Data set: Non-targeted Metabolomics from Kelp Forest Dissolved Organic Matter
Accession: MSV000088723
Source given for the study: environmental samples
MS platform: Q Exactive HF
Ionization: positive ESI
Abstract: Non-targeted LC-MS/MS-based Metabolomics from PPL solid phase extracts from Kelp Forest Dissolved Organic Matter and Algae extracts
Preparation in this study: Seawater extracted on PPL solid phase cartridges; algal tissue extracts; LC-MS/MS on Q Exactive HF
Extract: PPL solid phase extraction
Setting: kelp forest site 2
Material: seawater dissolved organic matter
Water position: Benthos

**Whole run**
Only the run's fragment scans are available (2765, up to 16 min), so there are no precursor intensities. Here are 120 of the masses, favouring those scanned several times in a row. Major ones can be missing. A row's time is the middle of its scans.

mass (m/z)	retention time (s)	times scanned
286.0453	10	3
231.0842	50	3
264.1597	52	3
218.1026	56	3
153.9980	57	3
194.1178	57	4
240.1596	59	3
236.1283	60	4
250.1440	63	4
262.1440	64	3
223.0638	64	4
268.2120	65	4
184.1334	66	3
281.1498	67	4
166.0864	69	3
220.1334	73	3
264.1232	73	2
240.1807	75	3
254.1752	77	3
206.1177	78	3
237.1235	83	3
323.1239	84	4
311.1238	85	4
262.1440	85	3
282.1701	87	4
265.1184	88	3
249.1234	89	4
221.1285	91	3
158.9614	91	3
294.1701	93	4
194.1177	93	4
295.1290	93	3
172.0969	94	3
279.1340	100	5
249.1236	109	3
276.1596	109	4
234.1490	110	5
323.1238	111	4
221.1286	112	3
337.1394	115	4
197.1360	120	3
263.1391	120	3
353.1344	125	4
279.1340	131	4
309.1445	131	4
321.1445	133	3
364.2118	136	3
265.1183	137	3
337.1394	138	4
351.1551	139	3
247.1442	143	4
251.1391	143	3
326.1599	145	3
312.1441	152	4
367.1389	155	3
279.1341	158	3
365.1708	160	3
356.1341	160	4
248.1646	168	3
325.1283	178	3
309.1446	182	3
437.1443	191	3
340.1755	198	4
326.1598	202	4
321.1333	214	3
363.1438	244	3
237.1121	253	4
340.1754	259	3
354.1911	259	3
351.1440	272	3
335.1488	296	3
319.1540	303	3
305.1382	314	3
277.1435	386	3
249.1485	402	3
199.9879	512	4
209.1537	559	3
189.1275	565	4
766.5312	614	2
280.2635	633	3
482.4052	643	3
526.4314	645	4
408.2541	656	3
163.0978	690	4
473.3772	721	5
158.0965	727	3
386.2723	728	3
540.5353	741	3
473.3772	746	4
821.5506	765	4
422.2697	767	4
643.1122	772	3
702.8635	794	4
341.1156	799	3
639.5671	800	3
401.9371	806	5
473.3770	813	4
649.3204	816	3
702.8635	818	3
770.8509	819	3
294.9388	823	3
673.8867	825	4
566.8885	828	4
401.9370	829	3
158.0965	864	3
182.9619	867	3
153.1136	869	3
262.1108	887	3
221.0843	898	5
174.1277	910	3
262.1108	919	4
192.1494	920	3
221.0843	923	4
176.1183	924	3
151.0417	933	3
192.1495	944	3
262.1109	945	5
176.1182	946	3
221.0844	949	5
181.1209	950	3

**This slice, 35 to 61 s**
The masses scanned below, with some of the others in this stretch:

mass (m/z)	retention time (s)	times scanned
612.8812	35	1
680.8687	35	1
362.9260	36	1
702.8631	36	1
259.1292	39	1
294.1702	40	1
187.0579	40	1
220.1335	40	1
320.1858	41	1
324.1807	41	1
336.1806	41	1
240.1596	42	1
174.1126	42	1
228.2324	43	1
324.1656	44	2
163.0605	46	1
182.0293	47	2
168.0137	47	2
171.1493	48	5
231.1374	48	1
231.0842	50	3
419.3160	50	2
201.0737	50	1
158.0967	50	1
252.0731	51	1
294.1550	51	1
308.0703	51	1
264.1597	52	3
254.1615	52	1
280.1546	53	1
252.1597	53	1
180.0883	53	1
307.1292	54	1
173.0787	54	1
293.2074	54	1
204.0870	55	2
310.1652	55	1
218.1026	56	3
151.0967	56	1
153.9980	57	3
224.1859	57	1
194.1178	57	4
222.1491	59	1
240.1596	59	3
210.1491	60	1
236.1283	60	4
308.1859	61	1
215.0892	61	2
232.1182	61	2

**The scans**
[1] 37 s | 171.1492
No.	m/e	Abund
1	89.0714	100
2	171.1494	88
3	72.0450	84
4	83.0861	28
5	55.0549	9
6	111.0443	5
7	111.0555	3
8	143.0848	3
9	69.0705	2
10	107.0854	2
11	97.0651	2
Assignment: Ion C9H19N2O+, likely [M+H]+ of C9H18N2O; structure open. Estimated probability 0.89.
Chance of each structure for C9H18N2O [M+H]+: 3-Cyclohexyl-1,1-dimethylurea, CN(C)C(=O)NC1CCCCC1: 0.14 | not listed: 0.86
Annotated peaks: 171.1494: C9H19N2O+ precursor | 89.0714: C3H9N2O+ | 83.0861: C6H11+ | 72.0450: C3H6NO+ | 55.0549: C4H7+

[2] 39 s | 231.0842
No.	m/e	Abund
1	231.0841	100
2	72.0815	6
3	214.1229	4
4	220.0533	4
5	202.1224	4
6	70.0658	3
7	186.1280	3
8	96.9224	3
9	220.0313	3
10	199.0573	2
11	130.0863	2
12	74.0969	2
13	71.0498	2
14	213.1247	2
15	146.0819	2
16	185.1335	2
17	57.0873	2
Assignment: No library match. No formula scored well. Mass differences fit CH4O to 199.0573. By mass alone: 71.0498 C4H7O+.

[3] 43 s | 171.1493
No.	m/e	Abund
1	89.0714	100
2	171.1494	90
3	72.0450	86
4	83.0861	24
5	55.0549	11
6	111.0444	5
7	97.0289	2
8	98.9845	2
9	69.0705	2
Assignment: Ion C9H19N2O+, likely [M+H]+ of C9H18N2O; structure open. Estimated probability 0.89.
Chance of each structure for C9H18N2O [M+H]+: 3-Cyclohexyl-1,1-dimethylurea, CN(C)C(=O)NC1CCCCC1: 0.14 | not listed: 0.86
Annotated peaks: 171.1494: C9H19N2O+ precursor | 89.0714: C3H9N2O+ | 83.0861: C6H11+ | 72.0450: C3H6NO+ | 55.0549: C4H7+

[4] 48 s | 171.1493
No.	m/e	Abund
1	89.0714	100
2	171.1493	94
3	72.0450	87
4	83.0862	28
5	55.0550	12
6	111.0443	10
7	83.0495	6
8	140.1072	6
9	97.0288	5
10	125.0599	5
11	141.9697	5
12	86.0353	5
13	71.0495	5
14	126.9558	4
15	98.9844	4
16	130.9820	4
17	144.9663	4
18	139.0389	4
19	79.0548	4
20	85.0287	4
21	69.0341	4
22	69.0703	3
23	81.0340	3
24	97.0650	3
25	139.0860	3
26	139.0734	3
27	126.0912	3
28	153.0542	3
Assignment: Ion C9H19N2O+, likely [M+H]+ of C9H18N2O; structure open. Estimated probability 0.90.
Chance of each structure for C9H18N2O [M+H]+: 3-Cyclohexyl-1,1-dimethylurea, CN(C)C(=O)NC1CCCCC1: 0.36 | not listed: 0.64
Annotated peaks: 171.1493: C9H19N2O+ precursor | 140.1072: C8H14NO+ | 89.0714: C3H9N2O+ | 83.0862: C6H11+ | 83.0495: C5H7O+ | 72.0450: C3H6NO+ | 71.0495: C4H7O+ | 55.0550: C4H7+

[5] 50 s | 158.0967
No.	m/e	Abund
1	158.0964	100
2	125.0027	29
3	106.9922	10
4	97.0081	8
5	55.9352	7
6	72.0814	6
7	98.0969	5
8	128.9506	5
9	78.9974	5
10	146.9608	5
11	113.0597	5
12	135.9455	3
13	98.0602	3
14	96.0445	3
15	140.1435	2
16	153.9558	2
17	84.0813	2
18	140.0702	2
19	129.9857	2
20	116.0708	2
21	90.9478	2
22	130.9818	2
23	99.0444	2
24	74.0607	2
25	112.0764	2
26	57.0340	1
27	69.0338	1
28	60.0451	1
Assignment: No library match. No formula scored well.

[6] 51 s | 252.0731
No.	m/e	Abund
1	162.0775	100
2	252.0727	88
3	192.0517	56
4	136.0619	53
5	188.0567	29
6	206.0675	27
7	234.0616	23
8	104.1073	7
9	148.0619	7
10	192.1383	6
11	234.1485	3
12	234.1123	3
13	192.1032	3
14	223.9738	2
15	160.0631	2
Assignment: Likely 2-(9H-purin-6-ylamino)butanedioic acid, O=C(O)CC(Nc1ncnc2[nH]cnc12)C(=O)O (C9H9N5O4, [M+H]+). Estimated probability 0.71. Likely class: Carboxylic acids and derivatives.
Chance of each structure for C9H9N5O4 [M+H]+: 2-(9H-purin-6-ylamino)butanedioic acid, O=C(O)CC(Nc1ncnc2[nH]cnc12)C(=O)O: 0.71 | not listed: 0.29
Annotated peaks: 252.0727: C9H10N5O4+ precursor | 206.0675: C8H8N5O2+ | 192.0517: C7H6N5O2+ (piece *C(Nc1ncnc2[nH]cnc12)C(=O)O) | 188.0567: C8H6N5O+ | 162.0775: C7H8N5+ | 148.0619: C6H6N5+ | 136.0619: C5H6N5+ protonated adenine

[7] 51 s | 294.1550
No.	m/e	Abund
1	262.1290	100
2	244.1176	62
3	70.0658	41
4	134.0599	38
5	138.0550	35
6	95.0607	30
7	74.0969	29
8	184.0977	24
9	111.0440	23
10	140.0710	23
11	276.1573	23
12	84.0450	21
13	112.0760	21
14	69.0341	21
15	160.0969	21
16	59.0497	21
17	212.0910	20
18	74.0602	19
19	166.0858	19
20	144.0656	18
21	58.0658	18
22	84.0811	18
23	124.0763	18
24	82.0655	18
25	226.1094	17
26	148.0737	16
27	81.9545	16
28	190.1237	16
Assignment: Ion C12H24NO7+, likely [M+H]+ of C12H23NO7; structure open. Estimated probability 0.89. Likely class: Organooxygen compounds.
Chance of each structure for C12H23NO7 [M+H]+: COC1OC(C)C(NC(=O)C(O)CCO)C(O)C1OC: 0.17 | COC1OC(C)C(NC(=O)CC(O)CO)C(O)C1OC: 0.06 | not listed: 0.77
Annotated peaks: 262.1290: C11H20NO6+ | 244.1176: C11H18NO5+ | 184.0977: C9H14NO3+ | 166.0858: C9H12NO2+ | 160.0969: C7H14NO3+ | 144.0656: C6H10NO3+ | 140.0710: C7H10NO2+ | 138.0550: C7H8NO2+ | 134.0599: C8H8NO+ | 124.0763: C7H10NO+ | 112.0760: C6H10NO+ | 111.0440: C6H7O2+ | 84.0811: C5H10N+ | 84.0450: C4H6NO+ | 82.0655: C5H8N+ | 74.0969: C4H12N+ | 74.0602: C3H8NO+ | 70.0658: C4H8N+ | 69.0341: C4H5O+ | 59.0497: C3H7O+ | 58.0658: C3H8N+

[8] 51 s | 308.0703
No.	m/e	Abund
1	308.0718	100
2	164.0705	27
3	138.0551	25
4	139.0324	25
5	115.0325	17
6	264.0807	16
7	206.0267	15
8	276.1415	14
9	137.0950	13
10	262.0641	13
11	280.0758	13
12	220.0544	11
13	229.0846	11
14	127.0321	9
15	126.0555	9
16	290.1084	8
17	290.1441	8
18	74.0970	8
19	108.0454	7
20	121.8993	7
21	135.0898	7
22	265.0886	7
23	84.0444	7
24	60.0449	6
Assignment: Ion formula probably C13H14N3O4S+. Estimated probability 0.88.
Annotated peaks: 308.0718: C13H14N3O4S+ precursor | 280.0758: C12H14N3O3S+ | 264.0807: C12H14N3O2S+ | 229.0846: C12H11N3O2+• | 220.0544: C10H10N3OS+ | 206.0267: C10H8NO2S+ | 164.0705: C9H10NO2+ | 139.0324: C6H7N2S+ | 138.0551: C7H8NO2+ | 137.0950: C7H11N3+• | 127.0321: C5H7N2S+ | 126.0555: C6H8NO2+ | 115.0325: C4H7N2S+ | 108.0454: C6H6NO+ | 84.0444: C4H6NO+ | 60.0449: C2H6NO+

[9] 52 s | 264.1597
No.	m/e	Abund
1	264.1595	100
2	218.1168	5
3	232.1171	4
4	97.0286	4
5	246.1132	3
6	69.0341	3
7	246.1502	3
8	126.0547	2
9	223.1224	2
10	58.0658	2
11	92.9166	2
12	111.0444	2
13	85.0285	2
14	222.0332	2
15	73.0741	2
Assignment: The ion is C15H22NO3+. This scan alone may not settle the call.

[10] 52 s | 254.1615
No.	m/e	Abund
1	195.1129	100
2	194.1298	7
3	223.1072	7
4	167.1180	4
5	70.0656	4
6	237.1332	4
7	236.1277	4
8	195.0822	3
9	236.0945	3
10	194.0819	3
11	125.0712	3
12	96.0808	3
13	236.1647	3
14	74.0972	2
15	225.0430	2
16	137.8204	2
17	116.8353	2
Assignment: [M+H]+ of C11H19N5O2; a weak lead is Verpacamide A, NC(N)=NCCCC1NC(=O)C2CCCN2C1=O or something close to it. Estimated probability 0.58. Likely class: Carboxylic acids and derivatives.
Annotated peaks: 195.1129: C10H15N2O2+ | 194.1298: C10H16N3O+ | 167.1180: C9H15N2O+ | 70.0656: C4H8N+

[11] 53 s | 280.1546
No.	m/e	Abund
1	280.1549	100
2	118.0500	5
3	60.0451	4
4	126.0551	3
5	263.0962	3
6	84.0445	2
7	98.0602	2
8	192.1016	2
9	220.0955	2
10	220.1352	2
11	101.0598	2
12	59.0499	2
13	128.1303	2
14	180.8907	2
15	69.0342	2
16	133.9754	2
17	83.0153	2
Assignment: Ion formula probably C15H22NO4+. Estimated probability 0.58.
Annotated peaks: 280.1549: C15H22NO4+ precursor | 192.1016: C11H14NO2+ | 126.0551: C6H8NO2+ | 118.0500: C4H8NO3+ | 101.0598: C5H9O2+ | 98.0602: C5H8NO+ | 84.0445: C4H6NO+ | 69.0342: C4H5O+ | 60.0451: C2H6NO+ | 59.0499: C3H7O+

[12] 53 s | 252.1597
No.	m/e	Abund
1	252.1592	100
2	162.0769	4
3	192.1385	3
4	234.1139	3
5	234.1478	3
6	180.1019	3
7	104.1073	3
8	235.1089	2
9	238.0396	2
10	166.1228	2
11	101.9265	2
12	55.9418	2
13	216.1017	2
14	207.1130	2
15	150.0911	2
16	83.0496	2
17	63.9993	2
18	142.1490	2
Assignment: Ion formula probably C14H22NO3+. This ion alone may not settle the call.

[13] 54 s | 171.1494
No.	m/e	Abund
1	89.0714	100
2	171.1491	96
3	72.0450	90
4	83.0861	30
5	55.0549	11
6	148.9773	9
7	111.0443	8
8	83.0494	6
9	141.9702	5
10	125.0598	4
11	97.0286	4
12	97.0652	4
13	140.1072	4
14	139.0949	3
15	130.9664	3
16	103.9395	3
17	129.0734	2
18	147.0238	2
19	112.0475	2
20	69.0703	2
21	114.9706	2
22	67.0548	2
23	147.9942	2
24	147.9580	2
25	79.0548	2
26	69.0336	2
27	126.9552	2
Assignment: Ion C9H19N2O+, likely [M+H]+ of C9H18N2O; structure open. Estimated probability 0.88.
Chance of each structure for C9H18N2O [M+H]+: 3-Cyclohexyl-1,1-dimethylurea, CN(C)C(=O)NC1CCCCC1: 0.14 | not listed: 0.86
Annotated peaks: 171.1491: C9H19N2O+ precursor | 89.0714: C3H9N2O+ | 83.0861: C6H11+ | 83.0494: C5H7O+ | 72.0450: C3H6NO+ | 55.0549: C4H7+

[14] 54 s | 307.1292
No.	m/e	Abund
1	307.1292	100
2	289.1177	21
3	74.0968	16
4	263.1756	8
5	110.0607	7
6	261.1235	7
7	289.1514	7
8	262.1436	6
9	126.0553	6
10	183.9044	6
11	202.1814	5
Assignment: Ion formula probably C15H19N2O5+. This scan alone may not settle the call.

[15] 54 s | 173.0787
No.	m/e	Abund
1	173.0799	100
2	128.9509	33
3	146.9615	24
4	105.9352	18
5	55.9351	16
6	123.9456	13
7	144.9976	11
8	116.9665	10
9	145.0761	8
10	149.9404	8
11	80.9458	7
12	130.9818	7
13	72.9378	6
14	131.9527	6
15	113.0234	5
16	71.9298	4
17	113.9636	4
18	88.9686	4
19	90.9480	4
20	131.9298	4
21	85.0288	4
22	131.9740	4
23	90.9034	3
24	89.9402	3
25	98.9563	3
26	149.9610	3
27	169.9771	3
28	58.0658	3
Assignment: Ion formula probably C6H14NaO4+. This ion alone may not settle the call. Some main peaks are unassigned, so the spectrum may be mixed.

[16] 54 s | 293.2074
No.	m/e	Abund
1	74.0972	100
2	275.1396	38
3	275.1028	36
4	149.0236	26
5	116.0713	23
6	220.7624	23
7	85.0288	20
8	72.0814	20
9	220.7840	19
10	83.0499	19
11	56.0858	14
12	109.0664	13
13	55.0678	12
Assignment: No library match. No formula scored well. By mass alone: 116.0713 C5H10NO2+, 85.0288 C4H5O2+, 72.0814 C4H10N+.

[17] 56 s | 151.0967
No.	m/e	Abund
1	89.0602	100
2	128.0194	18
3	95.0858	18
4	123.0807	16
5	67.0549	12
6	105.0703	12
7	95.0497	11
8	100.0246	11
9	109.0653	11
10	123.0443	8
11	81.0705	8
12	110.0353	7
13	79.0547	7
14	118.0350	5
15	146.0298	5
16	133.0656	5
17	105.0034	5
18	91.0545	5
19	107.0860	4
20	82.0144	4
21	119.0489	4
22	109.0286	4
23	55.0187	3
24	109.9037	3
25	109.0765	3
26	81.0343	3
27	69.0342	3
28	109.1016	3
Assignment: [M+H]+ of C6H14O4; a weak lead is Triethylene glycol, OCCOCCOCCO or something close to it. Estimated probability 0.52.
Chance of each structure for C6H14O4 [M+H]+: Triethylene glycol, OCCOCCOCCO: 0.45 | not listed: 0.55
Annotated peaks: 89.0602: C4H9O2+ | 79.0547: C6H7+ | 67.0549: C5H7+

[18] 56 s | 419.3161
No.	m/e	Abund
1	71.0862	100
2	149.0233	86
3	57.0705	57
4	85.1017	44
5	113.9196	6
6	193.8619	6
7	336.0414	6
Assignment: Ion C26H43O4+, likely [M+H]+ of C26H42O4; structure open. Estimated probability 0.98. Likely class: Benzene and substituted derivatives.
Annotated peaks: 149.0233: C8H5O3+ | 85.1017: C6H13+ | 71.0862: C5H11+ | 57.0705: C4H9+

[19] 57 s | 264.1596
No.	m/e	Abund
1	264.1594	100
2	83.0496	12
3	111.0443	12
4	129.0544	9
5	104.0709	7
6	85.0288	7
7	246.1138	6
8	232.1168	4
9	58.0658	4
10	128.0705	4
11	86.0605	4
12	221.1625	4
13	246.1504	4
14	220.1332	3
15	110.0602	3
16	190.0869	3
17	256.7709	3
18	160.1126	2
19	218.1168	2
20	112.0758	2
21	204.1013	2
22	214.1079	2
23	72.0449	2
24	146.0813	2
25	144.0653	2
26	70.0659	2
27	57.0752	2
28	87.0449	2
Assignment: The ion is C15H22NO3+. Estimated probability 1.00.
Annotated peaks: 264.1594: C15H22NO3+ precursor | 246.1504: C15H20NO2+ | 220.1332: C13H18NO2+ | 190.0869: C11H12NO2+ | 160.1126: C11H14N+ | 146.0813: C6H12NO3+ | 144.0653: C6H10NO3+ | 129.0544: C6H9O3+ | 128.0705: C6H10NO2+ | 112.0758: C6H10NO+ | 111.0443: C6H7O2+ | 110.0602: C6H8NO+ | 104.0709: C4H10NO2+ | 87.0449: C4H7O2+ | 86.0605: C4H8NO+ | 85.0288: C4H5O2+ | 83.0496: C5H7O+ | 72.0449: C3H6NO+ | 70.0659: C4H8N+ | 58.0658: C3H8N+

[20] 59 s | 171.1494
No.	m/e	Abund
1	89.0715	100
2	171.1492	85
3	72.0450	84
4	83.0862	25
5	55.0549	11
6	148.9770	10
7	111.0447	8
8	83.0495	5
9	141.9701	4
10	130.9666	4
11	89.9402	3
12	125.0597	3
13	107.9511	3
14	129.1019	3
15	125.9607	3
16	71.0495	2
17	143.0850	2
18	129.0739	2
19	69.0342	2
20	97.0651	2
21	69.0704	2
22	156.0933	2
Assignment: Ion C9H19N2O+, likely [M+H]+ of C9H18N2O; structure open. Estimated probability 0.88.
Chance of each structure for C9H18N2O [M+H]+: 3-Cyclohexyl-1,1-dimethylurea, CN(C)C(=O)NC1CCCCC1: 0.14 | not listed: 0.86
Annotated peaks: 171.1492: C9H19N2O+ precursor | 89.0715: C3H9N2O+ | 83.0862: C6H11+ | 83.0495: C5H7O+ | 72.0450: C3H6NO+ | 55.0549: C4H7+

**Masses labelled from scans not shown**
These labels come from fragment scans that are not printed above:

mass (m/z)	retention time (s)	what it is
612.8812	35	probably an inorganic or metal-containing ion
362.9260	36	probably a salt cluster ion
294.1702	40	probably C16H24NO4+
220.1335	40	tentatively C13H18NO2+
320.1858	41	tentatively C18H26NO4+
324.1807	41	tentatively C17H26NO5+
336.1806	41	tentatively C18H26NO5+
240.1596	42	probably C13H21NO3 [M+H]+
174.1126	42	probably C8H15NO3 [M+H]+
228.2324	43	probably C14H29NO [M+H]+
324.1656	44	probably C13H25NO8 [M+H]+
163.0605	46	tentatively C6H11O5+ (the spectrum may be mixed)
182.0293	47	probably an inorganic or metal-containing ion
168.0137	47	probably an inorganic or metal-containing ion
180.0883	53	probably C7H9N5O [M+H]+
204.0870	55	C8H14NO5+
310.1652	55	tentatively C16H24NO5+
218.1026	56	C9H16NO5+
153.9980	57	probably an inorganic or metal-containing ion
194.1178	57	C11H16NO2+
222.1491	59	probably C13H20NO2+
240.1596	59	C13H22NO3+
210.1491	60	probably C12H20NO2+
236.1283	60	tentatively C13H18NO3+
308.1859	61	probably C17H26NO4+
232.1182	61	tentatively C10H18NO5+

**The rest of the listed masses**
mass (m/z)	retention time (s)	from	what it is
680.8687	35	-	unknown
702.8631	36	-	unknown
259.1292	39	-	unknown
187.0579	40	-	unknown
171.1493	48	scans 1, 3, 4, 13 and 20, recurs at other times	probably C9H18N2O [M+H]+ (perhaps background, or a peak's tail)
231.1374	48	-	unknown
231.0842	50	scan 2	unknown
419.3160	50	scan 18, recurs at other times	probably C26H42O4 [M+H]+ (perhaps background, or a peak's tail)
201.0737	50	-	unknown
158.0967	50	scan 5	unknown
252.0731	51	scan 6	likely 2-(9H-purin-6-ylamino)butanedioic acid, C9H9N5O4 [M+H]+
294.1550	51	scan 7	probably C12H23NO7 [M+H]+
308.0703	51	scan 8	tentatively C13H14N3O4S+
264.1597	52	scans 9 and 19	probably C15H22NO3+
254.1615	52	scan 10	tentatively Verpacamide A or an isomer, C11H19N5O2 [M+H]+
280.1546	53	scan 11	tentatively C15H22NO4+
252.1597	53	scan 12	tentatively C14H22NO3+
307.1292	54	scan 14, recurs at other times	tentatively C15H19N2O5+ (perhaps background, or a peak's tail)
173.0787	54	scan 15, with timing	probably [M+Na]+ of the molecule that gives 151.0967 (tentatively Triethylene glycol or an isomer), usually a lab contaminant
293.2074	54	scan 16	unknown
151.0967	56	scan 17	tentatively Triethylene glycol or an isomer, C6H14O4 [M+H]+, usually a lab contaminant
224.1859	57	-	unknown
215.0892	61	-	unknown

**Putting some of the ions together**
- At 56 s, 2 masses probably come from one molecule, tentatively Triethylene glycol or an isomer (C6H14O4), usually a lab contaminant: 151.0967 [M+H]+ and 173.0787 [M+Na]+.